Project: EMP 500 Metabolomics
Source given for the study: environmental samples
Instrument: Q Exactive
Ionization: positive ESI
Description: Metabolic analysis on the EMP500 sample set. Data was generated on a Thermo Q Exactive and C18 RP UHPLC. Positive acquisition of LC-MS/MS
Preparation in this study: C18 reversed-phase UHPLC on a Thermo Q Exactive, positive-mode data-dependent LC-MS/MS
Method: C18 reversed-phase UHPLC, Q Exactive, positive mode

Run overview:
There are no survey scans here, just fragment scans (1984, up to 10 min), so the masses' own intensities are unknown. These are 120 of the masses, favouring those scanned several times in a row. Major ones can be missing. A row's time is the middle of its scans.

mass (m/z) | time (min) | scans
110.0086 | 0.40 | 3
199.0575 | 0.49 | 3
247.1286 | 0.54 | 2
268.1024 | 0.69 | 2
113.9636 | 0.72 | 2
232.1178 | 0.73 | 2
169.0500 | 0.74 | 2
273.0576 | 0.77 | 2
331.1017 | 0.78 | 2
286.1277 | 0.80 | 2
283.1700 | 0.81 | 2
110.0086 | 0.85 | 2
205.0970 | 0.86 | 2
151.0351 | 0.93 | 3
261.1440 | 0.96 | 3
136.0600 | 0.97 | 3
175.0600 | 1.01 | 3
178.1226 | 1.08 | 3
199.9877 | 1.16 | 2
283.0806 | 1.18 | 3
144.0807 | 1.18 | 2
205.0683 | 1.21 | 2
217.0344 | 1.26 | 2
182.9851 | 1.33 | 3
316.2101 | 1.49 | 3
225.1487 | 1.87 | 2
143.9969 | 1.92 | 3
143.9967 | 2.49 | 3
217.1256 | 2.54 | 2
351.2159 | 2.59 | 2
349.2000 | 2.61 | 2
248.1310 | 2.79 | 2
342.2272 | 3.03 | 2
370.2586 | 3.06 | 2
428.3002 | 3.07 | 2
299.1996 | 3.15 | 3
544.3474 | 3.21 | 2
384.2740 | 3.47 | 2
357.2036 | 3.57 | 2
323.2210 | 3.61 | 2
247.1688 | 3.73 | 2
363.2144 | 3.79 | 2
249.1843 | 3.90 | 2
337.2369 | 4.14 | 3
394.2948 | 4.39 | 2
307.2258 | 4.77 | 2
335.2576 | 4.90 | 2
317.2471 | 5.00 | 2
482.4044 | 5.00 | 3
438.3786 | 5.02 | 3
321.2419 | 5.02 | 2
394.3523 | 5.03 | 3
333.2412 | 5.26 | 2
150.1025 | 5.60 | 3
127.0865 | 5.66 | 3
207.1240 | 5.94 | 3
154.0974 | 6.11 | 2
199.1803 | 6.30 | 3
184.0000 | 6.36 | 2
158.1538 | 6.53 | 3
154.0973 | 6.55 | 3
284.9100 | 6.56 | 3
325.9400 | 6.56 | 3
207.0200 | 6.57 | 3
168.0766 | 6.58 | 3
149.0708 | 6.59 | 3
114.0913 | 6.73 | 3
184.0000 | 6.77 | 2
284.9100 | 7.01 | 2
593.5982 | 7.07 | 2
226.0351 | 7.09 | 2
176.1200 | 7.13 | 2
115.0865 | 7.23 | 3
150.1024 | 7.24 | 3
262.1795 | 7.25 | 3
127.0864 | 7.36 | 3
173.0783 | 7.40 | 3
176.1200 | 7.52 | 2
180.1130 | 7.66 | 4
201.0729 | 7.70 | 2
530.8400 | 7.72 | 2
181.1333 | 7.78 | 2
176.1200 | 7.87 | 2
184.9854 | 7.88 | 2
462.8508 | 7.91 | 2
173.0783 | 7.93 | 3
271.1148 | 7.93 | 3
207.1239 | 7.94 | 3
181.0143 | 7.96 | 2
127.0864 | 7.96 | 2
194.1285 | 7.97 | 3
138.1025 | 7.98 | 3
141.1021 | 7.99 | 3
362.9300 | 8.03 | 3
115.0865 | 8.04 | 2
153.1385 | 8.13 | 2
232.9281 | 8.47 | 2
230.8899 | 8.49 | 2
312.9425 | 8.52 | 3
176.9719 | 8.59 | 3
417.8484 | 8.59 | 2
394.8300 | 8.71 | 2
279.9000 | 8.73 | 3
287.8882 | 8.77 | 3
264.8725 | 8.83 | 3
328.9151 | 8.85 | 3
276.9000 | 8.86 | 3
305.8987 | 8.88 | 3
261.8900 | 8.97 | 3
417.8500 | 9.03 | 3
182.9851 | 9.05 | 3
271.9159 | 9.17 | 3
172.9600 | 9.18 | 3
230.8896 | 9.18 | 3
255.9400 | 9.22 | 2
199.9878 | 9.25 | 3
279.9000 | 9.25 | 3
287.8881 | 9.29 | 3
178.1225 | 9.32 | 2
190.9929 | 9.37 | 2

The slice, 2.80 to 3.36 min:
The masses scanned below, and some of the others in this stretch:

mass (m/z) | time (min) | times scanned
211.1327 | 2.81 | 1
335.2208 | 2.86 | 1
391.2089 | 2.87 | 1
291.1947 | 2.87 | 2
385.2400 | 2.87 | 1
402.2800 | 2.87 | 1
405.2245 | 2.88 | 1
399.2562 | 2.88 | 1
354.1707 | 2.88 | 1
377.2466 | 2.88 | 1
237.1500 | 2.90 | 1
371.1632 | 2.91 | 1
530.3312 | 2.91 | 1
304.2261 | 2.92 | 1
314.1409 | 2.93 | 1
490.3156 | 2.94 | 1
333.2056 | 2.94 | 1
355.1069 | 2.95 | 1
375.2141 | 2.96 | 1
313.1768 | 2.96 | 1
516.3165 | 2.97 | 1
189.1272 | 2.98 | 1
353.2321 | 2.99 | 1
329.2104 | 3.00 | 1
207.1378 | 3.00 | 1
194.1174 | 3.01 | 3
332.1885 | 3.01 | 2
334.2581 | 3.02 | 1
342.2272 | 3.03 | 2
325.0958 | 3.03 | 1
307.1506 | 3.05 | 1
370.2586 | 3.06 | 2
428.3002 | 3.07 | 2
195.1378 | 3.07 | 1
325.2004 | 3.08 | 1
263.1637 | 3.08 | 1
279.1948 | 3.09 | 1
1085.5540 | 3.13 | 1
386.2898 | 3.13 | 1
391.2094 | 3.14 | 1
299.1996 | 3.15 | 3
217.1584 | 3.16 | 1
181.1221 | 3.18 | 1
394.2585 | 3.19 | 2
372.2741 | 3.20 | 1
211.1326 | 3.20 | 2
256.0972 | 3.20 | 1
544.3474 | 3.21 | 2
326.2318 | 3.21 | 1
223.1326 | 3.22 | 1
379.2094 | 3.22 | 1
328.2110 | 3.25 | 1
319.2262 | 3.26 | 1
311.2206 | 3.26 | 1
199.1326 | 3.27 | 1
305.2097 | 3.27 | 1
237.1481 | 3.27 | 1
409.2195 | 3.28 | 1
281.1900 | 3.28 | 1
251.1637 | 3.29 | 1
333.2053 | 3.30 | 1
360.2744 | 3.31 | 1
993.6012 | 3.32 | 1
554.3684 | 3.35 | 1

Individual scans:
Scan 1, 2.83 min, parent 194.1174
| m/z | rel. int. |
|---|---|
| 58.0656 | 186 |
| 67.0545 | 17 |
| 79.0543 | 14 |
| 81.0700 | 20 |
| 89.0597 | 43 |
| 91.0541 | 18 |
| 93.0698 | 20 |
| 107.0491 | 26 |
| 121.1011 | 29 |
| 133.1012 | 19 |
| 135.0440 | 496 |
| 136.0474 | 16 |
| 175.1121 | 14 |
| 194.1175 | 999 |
The ion is C11H16NO2+. Estimated probability 1.00.
Possible structures for C11H16NO2 [M]+ (probability):
- (4-carboxyphenyl)methyl-trimethylazanium, C[N+](C)(C)Cc1ccc(C(=O)O)cc1 0.15
- not listed 0.85
Assigned peaks:
- 194.1175 C11H16NO2+ precursor
- 135.0440 C8H7O2+ (loss of C3H9N)
- 121.1011 C9H13+ (loss of C2H3NO2)
- 107.0491 C7H7O+ (loss of C4H9NO)
- 58.0656 C3H8N+

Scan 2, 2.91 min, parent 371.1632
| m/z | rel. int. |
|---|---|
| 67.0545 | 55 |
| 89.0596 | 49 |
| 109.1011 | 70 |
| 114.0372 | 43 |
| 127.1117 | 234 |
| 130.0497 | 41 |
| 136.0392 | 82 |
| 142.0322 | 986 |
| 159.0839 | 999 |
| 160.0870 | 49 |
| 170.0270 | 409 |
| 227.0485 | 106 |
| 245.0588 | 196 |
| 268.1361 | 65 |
Ion formula probably C17H27N2O5S+. Estimated probability 0.63.
Assigned peaks:
- 268.1361 C14H22NO2S+
- 245.0588 C9H13N2O4S+
- 227.0485 C9H11N2O3S+
- 170.0270 C7H8NO2S+
- 159.0839 C8H15OS+
- 142.0322 C6H8NOS+
- 136.0392 C7H6NO2+
- 130.0497 C5H8NO3+
- 127.1117 C8H15O+
- 114.0372 C5H8NS+
- 109.1011 C8H13+
- 67.0545 C5H7+

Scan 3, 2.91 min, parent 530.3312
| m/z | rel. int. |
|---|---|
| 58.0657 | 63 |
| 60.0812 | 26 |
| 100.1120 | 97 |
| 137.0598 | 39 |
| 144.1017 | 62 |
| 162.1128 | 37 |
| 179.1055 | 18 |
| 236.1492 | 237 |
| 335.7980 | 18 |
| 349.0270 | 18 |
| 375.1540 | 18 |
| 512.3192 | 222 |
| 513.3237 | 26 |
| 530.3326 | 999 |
Ion formula probably C27H48NO9+. Another ion of the same compound would help confirm this. Estimated probability 0.60.
Assigned peaks:
- 530.3326 C27H48NO9+ precursor
- 512.3192 C27H46NO8+ (loss of H2O)
- 236.1492 C10H22NO5+
- 162.1128 C7H16NO3+
- 144.1017 C7H14NO2+
- 137.0598 C8H9O2+
- 100.1120 C6H14N+
- 60.0812 C3H10N+
- 58.0657 C3H8N+

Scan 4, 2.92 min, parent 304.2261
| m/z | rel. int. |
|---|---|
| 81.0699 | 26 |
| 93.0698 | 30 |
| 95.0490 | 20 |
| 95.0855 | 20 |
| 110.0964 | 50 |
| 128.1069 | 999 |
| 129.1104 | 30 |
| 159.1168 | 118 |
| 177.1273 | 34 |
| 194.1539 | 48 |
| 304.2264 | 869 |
The ion is C19H30NO2+. Estimated probability 0.94.
Assigned peaks:
- 304.2264 C19H30NO2+ precursor
- 194.1539 C12H20NO+
- 159.1168 C12H15+
- 128.1069 C7H14NO+
- 110.0964 C7H12N+

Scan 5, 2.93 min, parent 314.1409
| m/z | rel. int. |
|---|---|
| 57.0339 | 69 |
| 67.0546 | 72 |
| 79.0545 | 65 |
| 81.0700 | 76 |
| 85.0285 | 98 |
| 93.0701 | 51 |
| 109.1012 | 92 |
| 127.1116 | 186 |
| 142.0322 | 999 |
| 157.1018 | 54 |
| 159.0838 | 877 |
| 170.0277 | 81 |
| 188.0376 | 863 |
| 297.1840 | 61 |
Formula candidates: C15H24NO4S+ 0.76. If right, neutral C15H23NO4S, [M+H]+. Assuming C15H24NO4S+: assigned product ions: 188.0376 C7H10NO3S+, 170.0277 C7H8NO2S+, 159.0838 C8H15OS+, 157.1018 C12H13+, 142.0322 C6H8NOS+, 127.1116 C8H15O+, 109.1012 C8H13+, 93.0701 C7H9+, 85.0285 C4H5O2+, 81.0700 C6H9+, 79.0545 C6H7+, 67.0546 C5H7+, 57.0339 C3H5O+.

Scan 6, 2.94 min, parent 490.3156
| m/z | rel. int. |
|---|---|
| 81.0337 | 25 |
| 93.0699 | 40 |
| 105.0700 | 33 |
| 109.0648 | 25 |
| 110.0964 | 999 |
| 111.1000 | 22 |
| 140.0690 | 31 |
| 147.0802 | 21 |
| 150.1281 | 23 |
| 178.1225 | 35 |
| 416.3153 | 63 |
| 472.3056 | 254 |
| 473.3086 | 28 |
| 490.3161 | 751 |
The ion is C28H44NO6+. Estimated probability 1.00.
Assigned peaks:
- 490.3161 C28H44NO6+ precursor
- 472.3056 C28H42NO5+ (loss of H2O)
- 416.3153 C26H42NO3+ (loss of C2H2O3)
- 110.0964 C7H12N+
- 93.0699 C7H9+

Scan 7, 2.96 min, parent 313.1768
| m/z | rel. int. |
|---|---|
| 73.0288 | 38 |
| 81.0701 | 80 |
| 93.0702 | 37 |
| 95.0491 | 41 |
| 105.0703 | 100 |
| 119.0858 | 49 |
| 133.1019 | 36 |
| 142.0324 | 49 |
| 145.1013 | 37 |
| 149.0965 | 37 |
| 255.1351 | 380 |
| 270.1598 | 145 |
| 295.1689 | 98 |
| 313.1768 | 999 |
Likely formula C18H26O3 ([M+Na]+, ion C18H26NaO3+). Estimated probability 0.96.
Assigned peaks:
- 313.1768 C18H26NaO3+ precursor
- 270.1598 C16H23NaO2+•
- 255.1351 C15H20NaO2+ (loss of C3H6O)
- 149.0965 C10H13O+
- 145.1013 C11H13+
- 133.1019 C10H13+
- 119.0858 C9H11+
- 105.0703 C8H9+
- 95.0491 C6H7O+
- 93.0702 C7H9+
- 81.0701 C6H9+
- 73.0288 C3H5O2+

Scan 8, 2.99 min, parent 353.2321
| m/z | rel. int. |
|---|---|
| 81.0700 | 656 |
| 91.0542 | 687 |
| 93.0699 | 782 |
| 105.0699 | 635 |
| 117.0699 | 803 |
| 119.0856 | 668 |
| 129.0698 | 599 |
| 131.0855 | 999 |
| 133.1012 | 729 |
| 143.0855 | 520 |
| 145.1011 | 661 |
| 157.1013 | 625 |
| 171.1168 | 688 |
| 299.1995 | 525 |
Likely formula C20H32O5 ([M+H]+, ion C20H33O5+). Estimated probability 0.96.
Assigned peaks:
- 299.1995 C20H27O2+ (loss of 3 H2O)
- 171.1168 C13H15+
- 157.1013 C12H13+
- 145.1011 C11H13+
- 143.0855 C11H11+
- 133.1012 C10H13+
- 131.0855 C10H11+
- 129.0698 C10H9+
- 119.0856 C9H11+
- 117.0699 C9H9+
- 105.0699 C8H9+
- 93.0699 C7H9+
- 91.0542 C7H7+
- 81.0700 C6H9+

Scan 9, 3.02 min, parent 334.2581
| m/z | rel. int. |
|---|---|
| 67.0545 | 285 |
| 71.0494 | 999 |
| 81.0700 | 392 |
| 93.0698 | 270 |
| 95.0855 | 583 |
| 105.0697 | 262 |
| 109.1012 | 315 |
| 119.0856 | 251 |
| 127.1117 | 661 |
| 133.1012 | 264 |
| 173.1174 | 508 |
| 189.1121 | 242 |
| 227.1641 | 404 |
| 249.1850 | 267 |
Likely formula C17H32O5 ([M+NH4]+, ion C17H36NO5+). Estimated probability 0.98.
Assigned peaks:
- 249.1850 C16H25O2+
- 189.1121 C9H17O4+
- 173.1174 C9H17O3+
- 133.1012 C10H13+
- 127.1117 C8H15O+
- 119.0856 C9H11+
- 109.1012 C8H13+
- 105.0697 C8H9+
- 95.0855 C7H11+
- 93.0698 C7H9+
- 81.0700 C6H9+
- 71.0494 C4H7O+
- 67.0545 C5H7+

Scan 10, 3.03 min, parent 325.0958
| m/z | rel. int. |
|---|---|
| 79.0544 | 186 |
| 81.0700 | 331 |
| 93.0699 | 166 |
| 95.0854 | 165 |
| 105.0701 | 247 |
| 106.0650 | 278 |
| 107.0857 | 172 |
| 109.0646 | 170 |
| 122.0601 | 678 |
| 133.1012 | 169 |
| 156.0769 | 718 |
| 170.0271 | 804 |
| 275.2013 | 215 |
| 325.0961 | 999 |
Likely formula C13H16N4O4S ([M+H]+, ion C13H17N4O4S+). Estimated probability 0.92. Class: Benzene and substituted derivatives. A better scan would help confirm this.
Possible structures for C13H16N4O4S [M+H]+ (probability):
- CNc1ccc(S(=O)(=O)Nc2cc(OC)nc(OC)n2)cc1 (in silico) 0.13
- not listed 0.87
Assigned peaks:
- 325.0961 C13H17N4O4S+ precursor
- 170.0271 C7H8NO2S+
- 156.0769 C6H10N3O2+
- 133.1012 C10H13+
- 122.0601 C7H8NO+
- 109.0646 C7H9O+
- 107.0857 C8H11+
- 106.0650 C7H8N+
- 105.0701 C8H9+
- 95.0854 C7H11+
- 93.0699 C7H9+
- 81.0700 C6H9+
- 79.0544 C6H7+

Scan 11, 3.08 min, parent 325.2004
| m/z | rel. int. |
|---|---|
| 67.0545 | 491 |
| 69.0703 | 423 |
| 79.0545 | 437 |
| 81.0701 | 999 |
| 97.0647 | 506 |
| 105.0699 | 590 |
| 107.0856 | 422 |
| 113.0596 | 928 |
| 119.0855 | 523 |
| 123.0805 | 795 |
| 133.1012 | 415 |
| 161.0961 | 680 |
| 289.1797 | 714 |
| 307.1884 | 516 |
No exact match. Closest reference: FA 18:2;O3 ([M+H-H2O]+ 311.2217), shifted by +13.9793 (+O -H2). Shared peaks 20, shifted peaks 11. Ion formula C18H29O5+. The link is tentative.
Assigned peaks:
- 289.1797 C18H25O3+ (loss of 2 H2O)
- 161.0961 C11H13O+
- 133.1012 C10H13+
- 123.0805 C8H11O+
- 119.0855 C9H11+
- 107.0856 C8H11+
- 105.0699 C8H9+
- 97.0647 C6H9O+
- 81.0701 C6H9+
- 79.0545 C6H7+
- 69.0703 C5H9+
- 67.0545 C5H7+

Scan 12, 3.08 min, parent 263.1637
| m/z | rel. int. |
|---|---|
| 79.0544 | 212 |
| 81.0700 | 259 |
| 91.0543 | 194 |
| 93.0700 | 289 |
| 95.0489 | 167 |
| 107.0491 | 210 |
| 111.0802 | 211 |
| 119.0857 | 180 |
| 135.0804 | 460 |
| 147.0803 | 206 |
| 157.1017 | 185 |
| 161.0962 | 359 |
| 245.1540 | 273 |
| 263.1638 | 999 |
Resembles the [M+H]+ spectrum of 8-[3-oxo-2-[(E)-pent-2-enyl]cyclopenten-1-yl]octanoic acid (CCC=CCC1=C(CCCCCCCC(=O)O)CCC1=O, m/z 293.2111); the precursor differs by -C2H6. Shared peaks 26, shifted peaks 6. So [M+H]+ of C16H22O3. The formula is firmer than the structure.
Assigned peaks:
- 263.1638 C16H23O3+ precursor
- 245.1540 C16H21O2+ (loss of H2O)
- 161.0962 C11H13O+
- 157.1017 C12H13+
- 147.0803 C10H11O+
- 135.0804 C9H11O+
- 119.0857 C9H11+
- 107.0491 C7H7O+
- 95.0489 C6H7O+
- 93.0700 C7H9+
- 91.0543 C7H7+
- 81.0700 C6H9+
- 79.0544 C6H7+

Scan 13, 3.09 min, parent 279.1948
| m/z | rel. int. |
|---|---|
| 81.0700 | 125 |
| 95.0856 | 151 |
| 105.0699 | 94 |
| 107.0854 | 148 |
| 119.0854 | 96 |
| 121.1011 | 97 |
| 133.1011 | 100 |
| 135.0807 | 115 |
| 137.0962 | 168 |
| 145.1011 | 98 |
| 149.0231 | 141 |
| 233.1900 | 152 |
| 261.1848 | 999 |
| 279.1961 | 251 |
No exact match. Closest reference: FA 18:2;O3 ([M+H-2H2O]+ 293.2111), shifted by -14.0157 (-CH2). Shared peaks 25, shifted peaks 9. That gives C17H27O3+. The scaffold is a hypothesis.
Assigned peaks:
- 279.1961 C17H27O3+ precursor
- 261.1848 C17H25O2+ (loss of H2O)
- 233.1900 C16H25O+ (loss of CH2O2)
- 145.1011 C11H13+
- 137.0962 C9H13O+
- 135.0807 C9H11O+
- 133.1011 C10H13+
- 121.1011 C9H13+
- 119.0854 C9H11+
- 107.0854 C8H11+
- 105.0699 C8H9+
- 95.0856 C7H11+
- 81.0700 C6H9+

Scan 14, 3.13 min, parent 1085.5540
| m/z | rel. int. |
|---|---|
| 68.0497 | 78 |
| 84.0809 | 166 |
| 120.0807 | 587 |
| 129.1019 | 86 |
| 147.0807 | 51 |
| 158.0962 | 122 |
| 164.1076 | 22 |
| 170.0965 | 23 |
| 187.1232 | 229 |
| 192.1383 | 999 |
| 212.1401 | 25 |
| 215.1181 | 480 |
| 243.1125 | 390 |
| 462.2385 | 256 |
Fragments with one fitting formula: 158.0962 C11H12N+, 120.0807 C8H10N+, 84.0809 C5H10N+, 68.0497 C4H6N+.

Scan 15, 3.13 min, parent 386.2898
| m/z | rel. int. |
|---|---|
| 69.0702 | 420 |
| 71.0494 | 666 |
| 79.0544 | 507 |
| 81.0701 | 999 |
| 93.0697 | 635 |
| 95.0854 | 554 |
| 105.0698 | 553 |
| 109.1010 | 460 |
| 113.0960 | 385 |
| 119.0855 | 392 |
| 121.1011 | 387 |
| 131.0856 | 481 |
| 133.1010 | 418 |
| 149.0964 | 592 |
Likely formula C21H36O5 ([M+NH4]+, ion C21H40NO5+). Estimated probability 0.92.
Assigned peaks:
- 149.0964 C10H13O+
- 133.1010 C10H13+
- 131.0856 C10H11+
- 121.1011 C9H13+
- 119.0855 C9H11+
- 113.0960 C7H13O+
- 109.1010 C8H13+
- 105.0698 C8H9+
- 95.0854 C7H11+
- 93.0697 C7H9+
- 81.0701 C6H9+
- 79.0544 C6H7+
- 71.0494 C4H7O+
- 69.0702 C5H9+

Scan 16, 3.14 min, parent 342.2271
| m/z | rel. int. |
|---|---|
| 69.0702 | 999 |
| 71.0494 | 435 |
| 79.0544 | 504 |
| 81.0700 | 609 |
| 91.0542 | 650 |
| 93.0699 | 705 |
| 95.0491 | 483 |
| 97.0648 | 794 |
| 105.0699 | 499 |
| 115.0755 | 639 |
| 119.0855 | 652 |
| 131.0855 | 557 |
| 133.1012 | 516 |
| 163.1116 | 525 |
Likely formula C18H28O5 ([M+NH4]+, ion C18H32NO5+). Estimated probability 0.99.
Assigned peaks:
- 163.1116 C11H15O+
- 133.1012 C10H13+
- 131.0855 C10H11+
- 119.0855 C9H11+
- 115.0755 C6H11O2+
- 105.0699 C8H9+
- 97.0648 C6H9O+
- 95.0491 C6H7O+
- 93.0699 C7H9+
- 91.0542 C7H7+
- 81.0700 C6H9+
- 79.0544 C6H7+
- 71.0494 C4H7O+
- 69.0702 C5H9+

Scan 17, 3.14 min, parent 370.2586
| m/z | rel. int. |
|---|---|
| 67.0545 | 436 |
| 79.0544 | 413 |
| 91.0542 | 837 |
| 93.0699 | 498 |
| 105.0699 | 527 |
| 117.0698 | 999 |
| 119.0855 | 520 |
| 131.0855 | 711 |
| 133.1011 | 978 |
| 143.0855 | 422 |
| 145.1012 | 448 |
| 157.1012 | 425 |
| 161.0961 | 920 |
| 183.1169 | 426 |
Appears at about the same time as scan 8, and together they fit one molecule, C20H32O5, as [M+H]+ there and [M+NH4]+ here. So this ion is probably C20H36NO5+.
Assigned peaks:
- 183.1169 C14H15+
- 161.0961 C11H13O+
- 157.1012 C12H13+
- 145.1012 C11H13+
- 143.0855 C11H11+
- 133.1011 C10H13+
- 131.0855 C10H11+
- 119.0855 C9H11+
- 117.0698 C9H9+
- 105.0699 C8H9+
- 93.0699 C7H9+
- 91.0542 C7H7+
- 79.0544 C6H7+
- 67.0545 C5H7+

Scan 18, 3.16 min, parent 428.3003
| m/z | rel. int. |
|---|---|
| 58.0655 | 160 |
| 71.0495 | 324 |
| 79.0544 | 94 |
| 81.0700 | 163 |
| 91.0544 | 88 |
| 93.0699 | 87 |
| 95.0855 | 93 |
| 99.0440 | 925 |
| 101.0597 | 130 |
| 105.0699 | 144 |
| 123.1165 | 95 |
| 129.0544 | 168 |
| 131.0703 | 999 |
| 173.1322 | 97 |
Likely formula C23H38O6 ([M+NH4]+, ion C23H42NO6+). Estimated probability 0.93.
Assigned peaks:
- 173.1322 C13H17+
- 131.0703 C6H11O3+
- 129.0544 C6H9O3+
- 123.1165 C9H15+
- 105.0699 C8H9+
- 101.0597 C5H9O2+
- 99.0440 C5H7O2+
- 95.0855 C7H11+
- 93.0699 C7H9+
- 91.0544 C7H7+
- 81.0700 C6H9+
- 79.0544 C6H7+
- 71.0495 C4H7O+

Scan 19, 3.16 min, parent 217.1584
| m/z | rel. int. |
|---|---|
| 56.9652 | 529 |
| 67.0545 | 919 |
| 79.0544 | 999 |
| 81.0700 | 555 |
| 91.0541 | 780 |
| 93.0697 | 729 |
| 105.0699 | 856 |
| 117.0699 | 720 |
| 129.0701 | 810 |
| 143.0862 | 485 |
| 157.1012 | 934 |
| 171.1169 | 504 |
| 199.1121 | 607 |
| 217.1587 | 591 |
The ion is C15H21O+. Estimated probability 0.99.
Assigned peaks:
- 217.1587 C15H21O+ precursor
- 171.1169 C13H15+ (loss of C2H6O)
- 157.1012 C12H13+ (loss of C3H8O)
- 143.0862 C11H11+ (loss of C4H10O)
- 129.0701 C10H9+ (loss of C5H12O)
- 117.0699 C9H9+
- 105.0699 C8H9+
- 93.0697 C7H9+
- 91.0541 C7H7+
- 81.0700 C6H9+
- 79.0544 C6H7+
- 67.0545 C5H7+

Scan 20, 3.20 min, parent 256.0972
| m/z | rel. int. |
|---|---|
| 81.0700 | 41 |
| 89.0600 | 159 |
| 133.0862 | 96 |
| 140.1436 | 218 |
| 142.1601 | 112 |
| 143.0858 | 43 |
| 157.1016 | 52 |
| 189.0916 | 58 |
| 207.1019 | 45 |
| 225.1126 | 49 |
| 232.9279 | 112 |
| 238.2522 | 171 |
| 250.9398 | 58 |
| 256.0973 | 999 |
Fragments with one fitting formula: 157.1016 C12H13+, 143.0858 C11H11+, 133.0862 C6H13O3+, 89.0600 C4H9O2+, 81.0700 C6H9+.

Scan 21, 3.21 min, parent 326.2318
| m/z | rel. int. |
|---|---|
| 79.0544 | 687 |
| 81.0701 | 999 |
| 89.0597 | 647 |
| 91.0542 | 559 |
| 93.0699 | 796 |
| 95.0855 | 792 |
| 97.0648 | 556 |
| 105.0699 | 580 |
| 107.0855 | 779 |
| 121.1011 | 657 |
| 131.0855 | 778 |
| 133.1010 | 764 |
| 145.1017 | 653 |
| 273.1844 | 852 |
The ion is C18H32NO4+. Estimated probability 0.98.
Assigned peaks:
- 273.1844 C18H25O2+ (loss of 2 H2O + NH3)
- 145.1017 C11H13+
- 133.1010 C10H13+
- 131.0855 C10H11+
- 121.1011 C9H13+
- 107.0855 C8H11+
- 105.0699 C8H9+
- 97.0648 C6H9O+
- 95.0855 C7H11+
- 93.0699 C7H9+
- 91.0542 C7H7+
- 81.0701 C6H9+
- 79.0544 C6H7+

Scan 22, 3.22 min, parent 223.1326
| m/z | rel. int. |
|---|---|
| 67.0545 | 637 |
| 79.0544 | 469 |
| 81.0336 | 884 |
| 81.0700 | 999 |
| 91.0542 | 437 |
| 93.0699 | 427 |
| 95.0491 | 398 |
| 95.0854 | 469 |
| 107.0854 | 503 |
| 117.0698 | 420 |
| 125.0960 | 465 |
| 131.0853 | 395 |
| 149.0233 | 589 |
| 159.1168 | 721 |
The ion is C13H19O3+. Estimated probability 0.99.
Assigned peaks:
- 159.1168 C12H15+ (loss of CH2O2 + H2O)
- 131.0853 C10H11+ (loss of C3H8O3)
- 125.0960 C8H13O+ (loss of C5H6O2)
- 117.0698 C9H9+
- 107.0854 C8H11+
- 95.0854 C7H11+
- 95.0491 C6H7O+
- 93.0699 C7H9+
- 91.0542 C7H7+
- 81.0700 C6H9+
- 81.0336 C5H5O+
- 79.0544 C6H7+
- 67.0545 C5H7+

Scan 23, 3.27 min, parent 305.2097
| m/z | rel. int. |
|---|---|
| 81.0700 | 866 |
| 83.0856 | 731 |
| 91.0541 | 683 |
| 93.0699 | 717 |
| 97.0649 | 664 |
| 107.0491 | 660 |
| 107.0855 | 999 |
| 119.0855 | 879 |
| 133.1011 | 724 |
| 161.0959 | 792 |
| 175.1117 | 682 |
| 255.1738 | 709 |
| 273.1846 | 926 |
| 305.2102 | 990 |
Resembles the [M+H-H2O]+ spectrum of FA 18:3;O2 (m/z 293.2111); the precursor differs by +C. 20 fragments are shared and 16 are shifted. Ion formula C19H29O3+. The formula is firmer than the structure.
Assigned peaks:
- 305.2102 C19H29O3+ precursor
- 175.1117 C12H15O+
- 161.0959 C11H13O+
- 133.1011 C10H13+
- 119.0855 C9H11+
- 107.0855 C8H11+
- 107.0491 C7H7O+
- 97.0649 C6H9O+
- 93.0699 C7H9+
- 91.0541 C7H7+
- 83.0856 C6H11+
- 81.0700 C6H9+

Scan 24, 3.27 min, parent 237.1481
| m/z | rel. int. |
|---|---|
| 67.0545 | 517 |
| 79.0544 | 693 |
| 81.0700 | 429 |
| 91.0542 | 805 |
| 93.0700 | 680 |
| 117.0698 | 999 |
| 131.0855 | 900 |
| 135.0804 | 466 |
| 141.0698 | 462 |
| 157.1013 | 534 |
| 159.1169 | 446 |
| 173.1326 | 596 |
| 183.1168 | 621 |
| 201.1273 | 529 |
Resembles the [M+H]+ spectrum of Jasmonic acid (CCC=CCC1C(=O)CCC1CC(=O)O, m/z 211.1329); the precursor differs by +C2H2. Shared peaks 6, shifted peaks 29. Formula C14H20O3, [M+H]+. Treat the relationship as a lead only.
Assigned peaks:
- 173.1326 C13H17+ (loss of CH2O2 + H2O)
- 159.1169 C12H15+ (loss of C2H6O3)
- 157.1013 C12H13+
- 141.0698 C11H9+
- 135.0804 C9H11O+
- 131.0855 C10H11+
- 117.0698 C9H9+
- 93.0700 C7H9+
- 91.0542 C7H7+
- 81.0700 C6H9+
- 79.0544 C6H7+
- 67.0545 C5H7+

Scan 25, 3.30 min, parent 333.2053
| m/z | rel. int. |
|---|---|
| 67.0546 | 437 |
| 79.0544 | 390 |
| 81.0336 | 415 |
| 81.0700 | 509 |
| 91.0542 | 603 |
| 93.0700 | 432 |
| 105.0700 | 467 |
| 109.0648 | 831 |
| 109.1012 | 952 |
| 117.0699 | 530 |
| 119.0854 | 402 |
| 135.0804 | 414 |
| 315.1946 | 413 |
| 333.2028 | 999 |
[M+H]+ of C20H28O4. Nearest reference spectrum 5-[2-(furan-3-yl)ethyl]-8-hydroxy-5,6,8a-trimethyl-3,4,4a,6,7,8-hexahydronaphthalene-1-carboxylic acid, CC1CC(O)C2(C)C(C(=O)O)=CCCC2C1(C)CCc1ccoc1; the fit is partial, so an isomer is as likely. Compound class: Lipids and lipid-like molecules / Prenol lipids.
Assigned peaks:
- 333.2028 C20H29O4+ precursor
- 135.0804 C9H11O+
- 119.0854 C9H11+
- 117.0699 C9H9+
- 109.1012 C8H13+
- 109.0648 C7H9O+
- 105.0700 C8H9+
- 93.0700 C7H9+
- 91.0542 C7H7+
- 81.0700 C6H9+
- 81.0336 C5H5O+
- 79.0544 C6H7+
- 67.0546 C5H7+

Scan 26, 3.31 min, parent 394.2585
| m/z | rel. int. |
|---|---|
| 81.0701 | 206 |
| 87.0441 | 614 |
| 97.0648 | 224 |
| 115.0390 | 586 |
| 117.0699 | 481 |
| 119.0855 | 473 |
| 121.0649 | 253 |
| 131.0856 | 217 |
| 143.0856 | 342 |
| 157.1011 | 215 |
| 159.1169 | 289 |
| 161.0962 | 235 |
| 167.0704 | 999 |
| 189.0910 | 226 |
Tentatively the lipid FA 22:6;O3 (C22H32O5, [M+NH4]+). Estimated probability 0.50.
Assigned peaks:
- 189.0910 C12H13O2+
- 167.0704 C9H11O3+
- 161.0962 C11H13O+
- 159.1169 C12H15+
- 157.1011 C12H13+
- 143.0856 C11H11+
- 131.0856 C10H11+
- 121.0649 C8H9O+
- 119.0855 C9H11+
- 117.0699 C9H9+
- 115.0390 C5H7O3+
- 97.0648 C6H9O+
- 87.0441 C4H7O2+
- 81.0701 C6H9+

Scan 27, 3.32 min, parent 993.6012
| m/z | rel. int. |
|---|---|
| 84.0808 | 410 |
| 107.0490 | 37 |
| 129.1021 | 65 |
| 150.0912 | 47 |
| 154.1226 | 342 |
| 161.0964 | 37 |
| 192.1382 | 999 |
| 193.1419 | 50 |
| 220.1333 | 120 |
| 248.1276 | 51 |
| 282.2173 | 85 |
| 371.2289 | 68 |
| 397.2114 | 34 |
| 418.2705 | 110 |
Fragments with one fitting formula: 154.1226 C9H16NO+, 84.0808 C5H10N+.

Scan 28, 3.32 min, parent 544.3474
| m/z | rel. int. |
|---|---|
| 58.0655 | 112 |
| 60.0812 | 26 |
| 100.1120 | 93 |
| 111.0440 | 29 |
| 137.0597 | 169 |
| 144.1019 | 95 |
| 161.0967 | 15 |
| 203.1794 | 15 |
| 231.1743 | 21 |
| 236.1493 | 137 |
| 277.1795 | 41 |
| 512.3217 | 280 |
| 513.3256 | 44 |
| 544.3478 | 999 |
Ion formula probably C28H50NO9+. A better scan would help confirm this. Estimated probability 0.78.
Assigned peaks:
- 544.3478 C28H50NO9+ precursor
- 512.3217 C27H46NO8+ (loss of CH4O)
- 277.1795 C17H25O3+
- 236.1493 C10H22NO5+
- 231.1743 C16H23O+
- 203.1794 C15H23+
- 161.0967 C11H13O+
- 137.0597 C8H9O2+
- 111.0440 C6H7O2+

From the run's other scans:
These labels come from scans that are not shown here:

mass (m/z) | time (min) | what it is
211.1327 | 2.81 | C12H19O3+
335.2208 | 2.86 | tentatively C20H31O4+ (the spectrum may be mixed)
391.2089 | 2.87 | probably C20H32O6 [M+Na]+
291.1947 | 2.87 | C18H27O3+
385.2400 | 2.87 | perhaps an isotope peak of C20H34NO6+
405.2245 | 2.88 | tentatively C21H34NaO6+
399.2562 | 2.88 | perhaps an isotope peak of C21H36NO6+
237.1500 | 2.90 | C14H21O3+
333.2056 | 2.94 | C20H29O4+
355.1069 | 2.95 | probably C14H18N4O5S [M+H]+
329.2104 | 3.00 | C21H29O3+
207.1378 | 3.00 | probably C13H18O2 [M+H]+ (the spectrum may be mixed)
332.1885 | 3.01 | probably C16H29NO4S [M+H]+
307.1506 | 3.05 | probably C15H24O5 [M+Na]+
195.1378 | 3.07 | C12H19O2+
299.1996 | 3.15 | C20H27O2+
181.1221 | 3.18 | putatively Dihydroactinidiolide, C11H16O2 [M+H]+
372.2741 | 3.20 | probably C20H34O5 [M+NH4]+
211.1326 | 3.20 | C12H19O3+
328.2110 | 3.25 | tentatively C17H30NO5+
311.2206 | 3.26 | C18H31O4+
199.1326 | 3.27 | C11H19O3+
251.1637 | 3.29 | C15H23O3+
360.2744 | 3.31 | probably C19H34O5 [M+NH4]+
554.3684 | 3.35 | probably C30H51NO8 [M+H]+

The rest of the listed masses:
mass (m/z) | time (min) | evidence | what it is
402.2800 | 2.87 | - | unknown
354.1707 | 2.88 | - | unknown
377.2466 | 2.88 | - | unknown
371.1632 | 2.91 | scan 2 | tentatively C17H27N2O5S+
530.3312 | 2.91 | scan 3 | tentatively C27H48NO9+
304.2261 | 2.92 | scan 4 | C19H30NO2+
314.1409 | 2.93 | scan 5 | unknown
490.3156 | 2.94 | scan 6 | C28H44NO6+
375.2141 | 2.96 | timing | probably [M+Na]+ of the molecule that gives 353.2321 (C20H32O5)
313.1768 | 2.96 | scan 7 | probably C18H26O3 [M+Na]+
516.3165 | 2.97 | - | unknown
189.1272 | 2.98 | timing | probably [M+H-H2O]+ of the molecule that gives 207.1378 (C13H18O2)
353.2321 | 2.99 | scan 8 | probably C20H32O5 [M+H]+
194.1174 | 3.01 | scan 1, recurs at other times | C11H16NO2+ (perhaps background, or a peak's tail)
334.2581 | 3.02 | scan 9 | probably C17H32O5 [M+NH4]+
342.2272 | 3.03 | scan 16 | probably C18H28O5 [M+NH4]+
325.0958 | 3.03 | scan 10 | probably C13H16N4O4S [M+H]+
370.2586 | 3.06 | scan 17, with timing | probably [M+NH4]+ of the molecule that gives 353.2321 (C20H32O5)
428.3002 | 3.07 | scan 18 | probably C23H38O6 [M+NH4]+
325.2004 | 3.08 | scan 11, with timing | probably [M+H]+ of the molecule that gives 342.2272 (C18H28O5)
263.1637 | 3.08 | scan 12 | probably C16H22O3 [M+H]+
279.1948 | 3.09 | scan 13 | C17H27O3+
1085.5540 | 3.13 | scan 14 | unknown
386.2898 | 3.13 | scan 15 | probably C21H36O5 [M+NH4]+
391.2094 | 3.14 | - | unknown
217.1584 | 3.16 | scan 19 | C15H21O+
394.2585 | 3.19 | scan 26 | tentatively FA 22:6;O3, C22H32O5 [M+NH4]+
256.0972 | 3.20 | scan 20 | unknown
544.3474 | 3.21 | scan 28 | tentatively C28H50NO9+
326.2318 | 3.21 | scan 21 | C18H32NO4+
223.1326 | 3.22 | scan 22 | C13H19O3+
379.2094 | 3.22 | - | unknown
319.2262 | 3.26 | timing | probably [M+H-2H2O]+ of the molecule that gives 372.2741 (C20H34O5)
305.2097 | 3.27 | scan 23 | C19H29O3+
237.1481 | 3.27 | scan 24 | probably C14H20O3 [M+H]+
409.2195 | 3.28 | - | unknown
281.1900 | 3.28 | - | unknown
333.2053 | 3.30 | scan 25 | tentatively 5-[2-(furan-3-yl)ethyl]-8-hydroxy-5,6,8a-trimethyl-3,4,4a,6,7,8-hexahydronaphthalene-1-carboxylic acid or an isomer, C20H28O4 [M+H]+
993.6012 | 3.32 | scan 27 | unknown

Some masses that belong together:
- At 2.99 min, 3 masses probably come from one molecule, C20H32O5: 353.2321 [M+H]+, 375.2141 [M+Na]+ and 370.2586 [M+NH4]+.
- At 3.00 min, 2 masses probably come from one molecule, C13H18O2: 207.1378 [M+H]+ and 189.1272 [M+H-H2O]+.
- At 3.03 min, 2 masses probably come from one molecule, C18H28O5: 342.2272 [M+NH4]+ and 325.2004 [M+H]+.
- At 3.20 min, 2 masses probably come from one molecule, C20H34O5: 372.2741 [M+NH4]+ and 319.2262 [M+H-2H2O]+.